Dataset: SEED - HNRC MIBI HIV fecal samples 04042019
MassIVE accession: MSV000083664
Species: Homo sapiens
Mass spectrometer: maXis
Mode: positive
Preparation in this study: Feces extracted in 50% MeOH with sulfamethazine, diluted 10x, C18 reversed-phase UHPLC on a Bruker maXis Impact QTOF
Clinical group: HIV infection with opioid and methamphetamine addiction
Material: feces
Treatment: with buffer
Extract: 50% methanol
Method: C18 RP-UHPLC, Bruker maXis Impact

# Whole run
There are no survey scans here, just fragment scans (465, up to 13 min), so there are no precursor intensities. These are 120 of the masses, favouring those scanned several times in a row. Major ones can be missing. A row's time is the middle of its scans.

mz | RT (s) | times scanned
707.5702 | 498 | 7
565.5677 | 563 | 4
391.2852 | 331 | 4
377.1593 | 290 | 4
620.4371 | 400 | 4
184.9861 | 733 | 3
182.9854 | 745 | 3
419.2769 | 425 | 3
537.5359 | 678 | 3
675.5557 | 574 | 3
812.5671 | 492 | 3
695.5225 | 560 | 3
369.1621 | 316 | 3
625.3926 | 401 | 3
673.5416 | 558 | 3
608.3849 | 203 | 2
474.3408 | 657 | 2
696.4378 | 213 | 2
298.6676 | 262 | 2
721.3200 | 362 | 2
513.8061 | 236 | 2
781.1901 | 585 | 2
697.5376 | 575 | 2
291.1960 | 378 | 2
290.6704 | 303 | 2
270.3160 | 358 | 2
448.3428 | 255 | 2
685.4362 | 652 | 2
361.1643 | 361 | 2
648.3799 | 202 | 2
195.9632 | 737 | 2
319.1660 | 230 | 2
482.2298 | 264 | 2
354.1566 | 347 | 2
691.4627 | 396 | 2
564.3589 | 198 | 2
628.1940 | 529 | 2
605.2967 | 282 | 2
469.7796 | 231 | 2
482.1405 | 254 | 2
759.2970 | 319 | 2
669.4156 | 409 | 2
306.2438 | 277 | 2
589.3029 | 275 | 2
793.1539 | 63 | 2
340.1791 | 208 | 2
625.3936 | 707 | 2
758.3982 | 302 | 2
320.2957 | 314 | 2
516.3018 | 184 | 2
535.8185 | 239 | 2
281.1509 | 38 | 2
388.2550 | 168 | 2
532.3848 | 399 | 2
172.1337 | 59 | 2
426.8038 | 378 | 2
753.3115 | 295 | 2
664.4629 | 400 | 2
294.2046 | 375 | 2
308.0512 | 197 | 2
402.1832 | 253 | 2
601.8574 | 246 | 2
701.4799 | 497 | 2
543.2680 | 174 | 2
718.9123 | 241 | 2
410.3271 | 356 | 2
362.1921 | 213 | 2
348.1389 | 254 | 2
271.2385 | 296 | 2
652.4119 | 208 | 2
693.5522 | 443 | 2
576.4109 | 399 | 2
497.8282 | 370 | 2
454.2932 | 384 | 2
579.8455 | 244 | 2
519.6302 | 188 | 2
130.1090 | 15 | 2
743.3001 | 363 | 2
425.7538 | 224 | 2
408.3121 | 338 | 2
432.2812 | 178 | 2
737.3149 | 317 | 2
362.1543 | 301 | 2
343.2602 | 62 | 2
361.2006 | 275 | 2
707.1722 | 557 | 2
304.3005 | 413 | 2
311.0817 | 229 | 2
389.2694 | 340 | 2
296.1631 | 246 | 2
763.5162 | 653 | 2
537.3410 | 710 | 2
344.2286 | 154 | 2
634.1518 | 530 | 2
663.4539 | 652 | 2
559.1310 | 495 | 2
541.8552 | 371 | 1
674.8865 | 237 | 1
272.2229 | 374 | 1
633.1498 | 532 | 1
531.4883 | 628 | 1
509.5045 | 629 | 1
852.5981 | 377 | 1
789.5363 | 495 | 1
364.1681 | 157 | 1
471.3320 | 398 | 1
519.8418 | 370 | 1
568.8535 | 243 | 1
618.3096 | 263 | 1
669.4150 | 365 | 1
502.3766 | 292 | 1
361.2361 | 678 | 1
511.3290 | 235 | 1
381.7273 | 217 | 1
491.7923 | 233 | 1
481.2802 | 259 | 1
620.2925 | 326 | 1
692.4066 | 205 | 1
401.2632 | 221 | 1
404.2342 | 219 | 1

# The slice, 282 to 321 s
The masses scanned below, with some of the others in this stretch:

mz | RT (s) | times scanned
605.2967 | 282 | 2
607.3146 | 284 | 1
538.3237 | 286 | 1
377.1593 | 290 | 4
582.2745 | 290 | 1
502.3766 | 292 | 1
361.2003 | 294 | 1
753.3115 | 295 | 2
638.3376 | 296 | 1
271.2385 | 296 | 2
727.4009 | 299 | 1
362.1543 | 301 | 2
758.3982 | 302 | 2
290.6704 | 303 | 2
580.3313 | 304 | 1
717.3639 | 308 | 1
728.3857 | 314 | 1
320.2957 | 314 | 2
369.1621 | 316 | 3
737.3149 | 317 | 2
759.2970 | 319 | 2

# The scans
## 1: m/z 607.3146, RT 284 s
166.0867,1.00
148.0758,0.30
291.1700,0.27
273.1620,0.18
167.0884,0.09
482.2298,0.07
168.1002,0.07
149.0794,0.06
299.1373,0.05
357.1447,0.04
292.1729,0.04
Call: Ion C33H43N4O7+, likely [M+H]+ of C33H42N4O7; structure open. Class: Tetrapyrroles and derivatives.
Peaks:
148.0758 = C9H10NO+
166.0867 = C9H12NO2+
273.1620 = C16H21N2O2+
291.1700 = C16H23N2O3+
357.1447 = C19H21N2O5+
482.2298 = C26H32N3O6+

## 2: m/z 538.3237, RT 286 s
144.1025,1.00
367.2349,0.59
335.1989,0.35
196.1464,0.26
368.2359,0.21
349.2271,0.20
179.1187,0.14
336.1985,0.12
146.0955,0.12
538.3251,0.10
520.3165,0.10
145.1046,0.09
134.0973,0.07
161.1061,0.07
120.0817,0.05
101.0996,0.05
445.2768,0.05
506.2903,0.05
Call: [M+H]+ of C26H43N5O7, probably COC(=O)NC(C(=O)NNCC(O)C(Cc1ccccc1)NC(=O)C(NC(=O)OC)C(C)(C)C)C(C)(C)C. Class: Carboxylic acids and derivatives.
Ranked candidates for C26H43N5O7 [M+H]+:
COC(=O)NC(C(=O)NNCC(O)C(Cc1ccccc1)NC(=O)C(NC(=O)OC)C(C)(C)C)C(C)(C)C (0.77)
other (0.23)
Peaks:
120.0817 = C8H10N+
134.0973 = C9H12N+
144.1025 = C7H14NO2+
179.1187 = C10H15N2O+
335.1989 = C18H27N2O4+
349.2271 = C23H29N2O+
367.2349 = C18H31N4O4+
520.3165 = C26H42N5O6+
538.3251 = precursor

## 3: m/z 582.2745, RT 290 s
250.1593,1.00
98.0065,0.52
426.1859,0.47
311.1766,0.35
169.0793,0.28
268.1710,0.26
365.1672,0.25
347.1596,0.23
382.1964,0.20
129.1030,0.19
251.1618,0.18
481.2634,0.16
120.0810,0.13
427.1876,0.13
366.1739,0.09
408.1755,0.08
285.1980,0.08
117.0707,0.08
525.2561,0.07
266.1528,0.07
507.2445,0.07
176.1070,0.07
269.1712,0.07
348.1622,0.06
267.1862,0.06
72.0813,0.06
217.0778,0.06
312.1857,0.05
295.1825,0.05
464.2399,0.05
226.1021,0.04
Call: Tentatively CNC(=O)NC(C(=O)NC(Cc1ccccc1)CC(O)C(Cc1ccccc1)NC(=O)OCc1cncs1)C(C)C (C30H39N5O5S, [M+H]+). Class: Carboxylic acids and derivatives.
Ranked candidates for C30H39N5O5S [M+H]+:
CNC(=O)NC(C(=O)NC(Cc1ccccc1)CC(O)C(Cc1ccccc1)NC(=O)OCc1cncs1)C(C)C (0.65)
other (0.35)
Peaks:
72.0813 = C4H10N+
98.0065 = C4H4NS+
117.0707 = C9H9+
120.0810 = C8H10N+
129.1030 = C6H13N2O+
169.0793 = C8H13N2S+
176.1070 = C11H14NO+
226.1021 = C10H16N3OS+
266.1528 = C10H24N3O3S+
285.1980 = C18H25N2O+
295.1825 = C19H23N2O+
382.1964 = C22H28N3OS+
408.1755 = C23H26N3O2S+
426.1859 = C23H28N3O3S+
464.2399 = C27H34N3O2S+
507.2445 = C28H35N4O3S+
525.2561 = C28H37N4O4S+

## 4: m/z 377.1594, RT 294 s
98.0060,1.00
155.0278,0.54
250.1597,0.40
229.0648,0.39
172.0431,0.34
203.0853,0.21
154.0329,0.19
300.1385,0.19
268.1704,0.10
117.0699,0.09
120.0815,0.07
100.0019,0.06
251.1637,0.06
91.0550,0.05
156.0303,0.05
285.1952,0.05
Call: Small ions: 120.0815 C8H10N+, 117.0699 C9H9+, 91.0550 C7H7+.

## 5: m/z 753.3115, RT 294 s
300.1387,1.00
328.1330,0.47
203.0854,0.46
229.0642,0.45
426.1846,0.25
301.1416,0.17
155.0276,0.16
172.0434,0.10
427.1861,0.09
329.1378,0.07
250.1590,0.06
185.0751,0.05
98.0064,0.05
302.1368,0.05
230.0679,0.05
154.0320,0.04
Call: Tentatively CC(C)C(NC(=O)N(C)Cc1csc(C(C)(O)CO)n1)C(=O)NC(Cc1ccccc1)CC(O)C(Cc1ccccc1)NC(=O)OCc1cncs1 (C37H48N6O7S2, [M+H]+). Class: Carboxylic acids and derivatives.
Ranked candidates for C37H48N6O7S2 [M+H]+:
CC(C)C(NC(=O)N(C)Cc1csc(C(C)(O)CO)n1)C(=O)NC(Cc1ccccc1)CC(O)C(Cc1ccccc1)NC(=O)OCc1cncs1 (0.63)
CC(C)C(NC(=O)N(C)Cc1csc(C(C)(C)OO)n1)C(=O)NC(Cc1ccccc1)CC(O)C(Cc1ccccc1)NC(=O)OCc1cncs1 (0.08)
other (0.29)
Peaks:
98.0064 = C4H4NS+
154.0320 = C7H8NOS+
155.0276 = C6H7N2OS+
172.0434 = C7H10NO2S+
185.0751 = C8H13N2OS+

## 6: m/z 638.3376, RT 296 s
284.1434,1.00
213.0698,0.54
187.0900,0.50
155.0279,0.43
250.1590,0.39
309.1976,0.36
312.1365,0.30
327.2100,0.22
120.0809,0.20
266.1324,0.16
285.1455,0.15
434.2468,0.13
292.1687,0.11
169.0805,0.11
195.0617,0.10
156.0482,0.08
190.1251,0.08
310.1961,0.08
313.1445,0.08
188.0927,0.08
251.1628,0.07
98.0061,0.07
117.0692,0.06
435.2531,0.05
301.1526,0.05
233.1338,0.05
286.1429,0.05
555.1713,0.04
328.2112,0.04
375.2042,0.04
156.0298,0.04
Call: Ion C34H48N5O5S+, likely [M+H]+ of C34H47N5O5S; structure open. Class: Carboxylic acids and derivatives.
Ranked candidates for C34H47N5O5S [M+H]+:
CC(=O)NC(Cc1ccccc1)C(O)CC(Cc1ccccc1)NC(=O)C(NC(=O)N(C)Cc1csc(C(C)(C)O)n1)C(C)C (in silico) (0.12)
CC(=O)NC(Cc1ccccc1)CC(O)C(Cc1ccccc1)NC(=O)C(NC(=O)N(C)Cc1csc(C(C)(C)O)n1)C(C)C (in silico) (0.04)
other (0.84)
Peaks:
98.0061 = C4H4NS+
117.0692 = C9H9+
120.0809 = C8H10N+
155.0279 = C6H7N2OS+
156.0482 = C7H10NOS+
169.0805 = C8H13N2S+
187.0900 = C8H15N2OS+
233.1338 = C18H17+
266.1324 = C13H20N3OS+
301.1526 = C12H21N4O5+
310.1961 = C16H28N3OS+
375.2042 = C19H27N4O4+

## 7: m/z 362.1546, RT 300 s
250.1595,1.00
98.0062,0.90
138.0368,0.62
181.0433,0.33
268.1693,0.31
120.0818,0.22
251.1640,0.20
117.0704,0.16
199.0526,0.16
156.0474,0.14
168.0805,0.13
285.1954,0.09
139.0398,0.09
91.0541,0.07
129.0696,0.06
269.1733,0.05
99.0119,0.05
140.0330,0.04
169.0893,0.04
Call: Small ions: 129.0696 C10H9+, 120.0818 C8H10N+, 117.0704 C9H9+, 91.0541 C7H7+.

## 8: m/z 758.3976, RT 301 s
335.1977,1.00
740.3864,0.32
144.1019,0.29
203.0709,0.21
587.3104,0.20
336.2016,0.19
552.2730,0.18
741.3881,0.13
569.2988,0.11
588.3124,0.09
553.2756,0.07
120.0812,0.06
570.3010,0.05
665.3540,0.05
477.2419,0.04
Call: Neutral losses: H2O to 740.3864. Small ions: 120.0812 C8H10N+.

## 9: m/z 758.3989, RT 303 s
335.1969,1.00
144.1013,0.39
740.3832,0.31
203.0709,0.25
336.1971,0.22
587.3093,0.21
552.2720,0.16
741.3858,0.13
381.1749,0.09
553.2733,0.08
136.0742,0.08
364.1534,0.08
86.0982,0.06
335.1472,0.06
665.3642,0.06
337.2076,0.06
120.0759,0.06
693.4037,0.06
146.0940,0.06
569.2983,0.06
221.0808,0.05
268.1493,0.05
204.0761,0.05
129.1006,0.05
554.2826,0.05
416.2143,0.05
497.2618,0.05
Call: Formula only (level 4): C40H49F2N9O4, [M+H]+.
Peaks:
693.4037 = C40H50FN8O2+
740.3832 = C40H48F2N9O3+

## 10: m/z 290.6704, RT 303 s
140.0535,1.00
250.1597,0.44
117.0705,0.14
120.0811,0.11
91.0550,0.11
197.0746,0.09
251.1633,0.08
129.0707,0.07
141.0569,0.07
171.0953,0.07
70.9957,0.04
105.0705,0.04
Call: Unassigned.

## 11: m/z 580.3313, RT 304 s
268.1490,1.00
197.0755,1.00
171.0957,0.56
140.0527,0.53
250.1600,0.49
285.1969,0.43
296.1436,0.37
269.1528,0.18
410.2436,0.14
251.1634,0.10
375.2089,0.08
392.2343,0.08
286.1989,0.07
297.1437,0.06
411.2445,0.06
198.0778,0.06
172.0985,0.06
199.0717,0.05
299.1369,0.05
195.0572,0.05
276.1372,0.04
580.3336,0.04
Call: Tentatively CC(C)c1nc(CN(C)C(=O)NC(C(=O)NC(Cc2ccccc2)CC(O)C(N)Cc2ccccc2)C(C)C)cs1 or a related isomer (C32H45N5O3S, [M+H]+). Class: Carboxylic acids and derivatives.
Ranked candidates for C32H45N5O3S [M+H]+:
CC(C)c1nc(CN(C)C(=O)NC(C(=O)NC(Cc2ccccc2)CC(O)C(N)Cc2ccccc2)C(C)C)cs1 (0.48)
other (0.52)
Peaks:
140.0527 = C7H10NS+
171.0957 = C8H15N2S+
197.0755 = C9H13N2OS+
268.1490 = C13H22N3OS+
276.1372 = C11H22N3O3S+
285.1969 = C18H25N2O+
297.1437 = C18H21N2S+
392.2343 = C24H30N3O2+
410.2436 = C24H32N3O3+
580.3336 = precursor

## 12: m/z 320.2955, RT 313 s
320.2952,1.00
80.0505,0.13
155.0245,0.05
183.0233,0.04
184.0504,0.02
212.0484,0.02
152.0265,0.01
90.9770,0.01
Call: Tentative composition C21H38NO+.

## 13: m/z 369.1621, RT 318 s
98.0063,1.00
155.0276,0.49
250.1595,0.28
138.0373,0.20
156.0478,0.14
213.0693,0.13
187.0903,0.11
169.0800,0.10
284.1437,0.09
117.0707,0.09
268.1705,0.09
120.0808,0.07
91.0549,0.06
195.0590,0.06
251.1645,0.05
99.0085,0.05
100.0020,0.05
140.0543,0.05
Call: Small ions: 120.0808 C8H10N+, 117.0707 C9H9+, 91.0549 C7H7+.

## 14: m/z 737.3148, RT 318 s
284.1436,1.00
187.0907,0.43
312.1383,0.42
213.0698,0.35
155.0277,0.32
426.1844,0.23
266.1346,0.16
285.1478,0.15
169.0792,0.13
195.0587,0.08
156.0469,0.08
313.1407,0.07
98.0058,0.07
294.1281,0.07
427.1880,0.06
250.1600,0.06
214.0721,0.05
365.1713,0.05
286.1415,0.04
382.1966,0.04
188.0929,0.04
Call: Tentatively Hydroxy Ritonavir, CC(C)C(NC(=O)N(C)Cc1csc(C(C)(C)O)n1)C(=O)NC(Cc1ccccc1)CC(O)C(Cc1ccccc1)NC(=O)OCc1cncs1 (C37H48N6O6S2, [M+H]+). Class: Carboxylic acids and derivatives.
Ranked candidates for C37H48N6O6S2 [M+H]+:
Hydroxy Ritonavir, CC(C)C(NC(=O)N(C)Cc1csc(C(C)(C)O)n1)C(=O)NC(Cc1ccccc1)CC(O)C(Cc1ccccc1)NC(=O)OCc1cncs1 (0.67)
other (0.33)
Peaks:
98.0058 = C4H4NS+
155.0277 = C6H7N2OS+
169.0792 = C8H13N2S+
187.0907 = C8H15N2OS+
195.0587 = C9H11N2OS+
266.1346 = C9H20N3O6+

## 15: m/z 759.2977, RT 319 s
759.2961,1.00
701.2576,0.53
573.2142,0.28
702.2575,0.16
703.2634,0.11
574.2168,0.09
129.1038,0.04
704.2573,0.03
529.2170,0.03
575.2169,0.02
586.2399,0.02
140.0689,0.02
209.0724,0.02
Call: Elutes with scan 14, and the two masses fit one molecule, C37H48N6O6S2, as [M+H]+ there and [M+Na]+ here. Tentatively Hydroxy Ritonavir, CC(C)C(NC(=O)N(C)Cc1csc(C(C)(C)O)n1)C(=O)NC(Cc1ccccc1)CC(O)C(Cc1ccccc1)NC(=O)OCc1cncs1 (C37H48N6O6S2, [M+Na]+). Class: Carboxylic acids and derivatives.
Ranked candidates for C37H48N6O6S2 [M+Na]+:
Hydroxy Ritonavir, CC(C)C(NC(=O)N(C)Cc1csc(C(C)(C)O)n1)C(=O)NC(Cc1ccccc1)CC(O)C(Cc1ccccc1)NC(=O)OCc1cncs1 (0.57)
other (0.43)
Peaks:
140.0689 = C5H11NNaO2+
759.2961 = precursor

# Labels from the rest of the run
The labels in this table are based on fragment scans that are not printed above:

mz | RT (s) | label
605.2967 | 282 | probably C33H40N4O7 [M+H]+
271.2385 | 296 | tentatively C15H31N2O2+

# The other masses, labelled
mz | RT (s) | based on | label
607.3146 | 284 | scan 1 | probably C33H42N4O7 [M+H]+
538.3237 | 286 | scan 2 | likely COC(=O)NC(C(=O)NNCC(O)C(Cc1ccccc1)NC(=O)C(NC(=O)OC)C(C)(C)C)C(C)(C)C, C26H43N5O7 [M+H]+
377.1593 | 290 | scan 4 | unassigned
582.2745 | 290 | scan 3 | tentatively CNC(=O)NC(C(=O)NC(Cc1ccccc1)CC(O)C(Cc1ccccc1)NC(=O)OCc1cncs1)C(C)C, C30H39N5O5S [M+H]+
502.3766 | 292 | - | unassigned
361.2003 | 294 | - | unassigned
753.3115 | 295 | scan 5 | tentatively CC(C)C(NC(=O)N(C)Cc1csc(C(C)(O)CO)n1)C(=O)NC(Cc1ccccc1)CC(O)C(Cc1ccccc1)NC(=O)OCc1cncs1, C37H48N6O7S2 [M+H]+
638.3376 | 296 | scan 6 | probably C34H47N5O5S [M+H]+
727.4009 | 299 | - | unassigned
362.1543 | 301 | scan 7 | unassigned
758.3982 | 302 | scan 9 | probably C40H49F2N9O4 [M+H]+
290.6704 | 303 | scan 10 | unassigned
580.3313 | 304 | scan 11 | tentatively CC(C)c1nc(CN(C)C(=O)NC(C(=O)NC(Cc2ccccc2)CC(O)C(N)Cc2ccccc2)C(C)C)cs1 or an isomer, C32H45N5O3S [M+H]+
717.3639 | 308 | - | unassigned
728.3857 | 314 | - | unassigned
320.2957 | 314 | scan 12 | tentatively C21H38NO+
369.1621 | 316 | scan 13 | unassigned
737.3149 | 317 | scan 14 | tentatively Hydroxy Ritonavir, C37H48N6O6S2 [M+H]+
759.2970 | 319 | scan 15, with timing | probably [M+Na]+ of the molecule that gives 737.3149 (tentatively Hydroxy Ritonavir)

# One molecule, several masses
- At 317 s, 2 masses probably come from one molecule, tentatively Hydroxy Ritonavir (C37H48N6O6S2): 737.3149 [M+H]+ and 759.2970 [M+Na]+.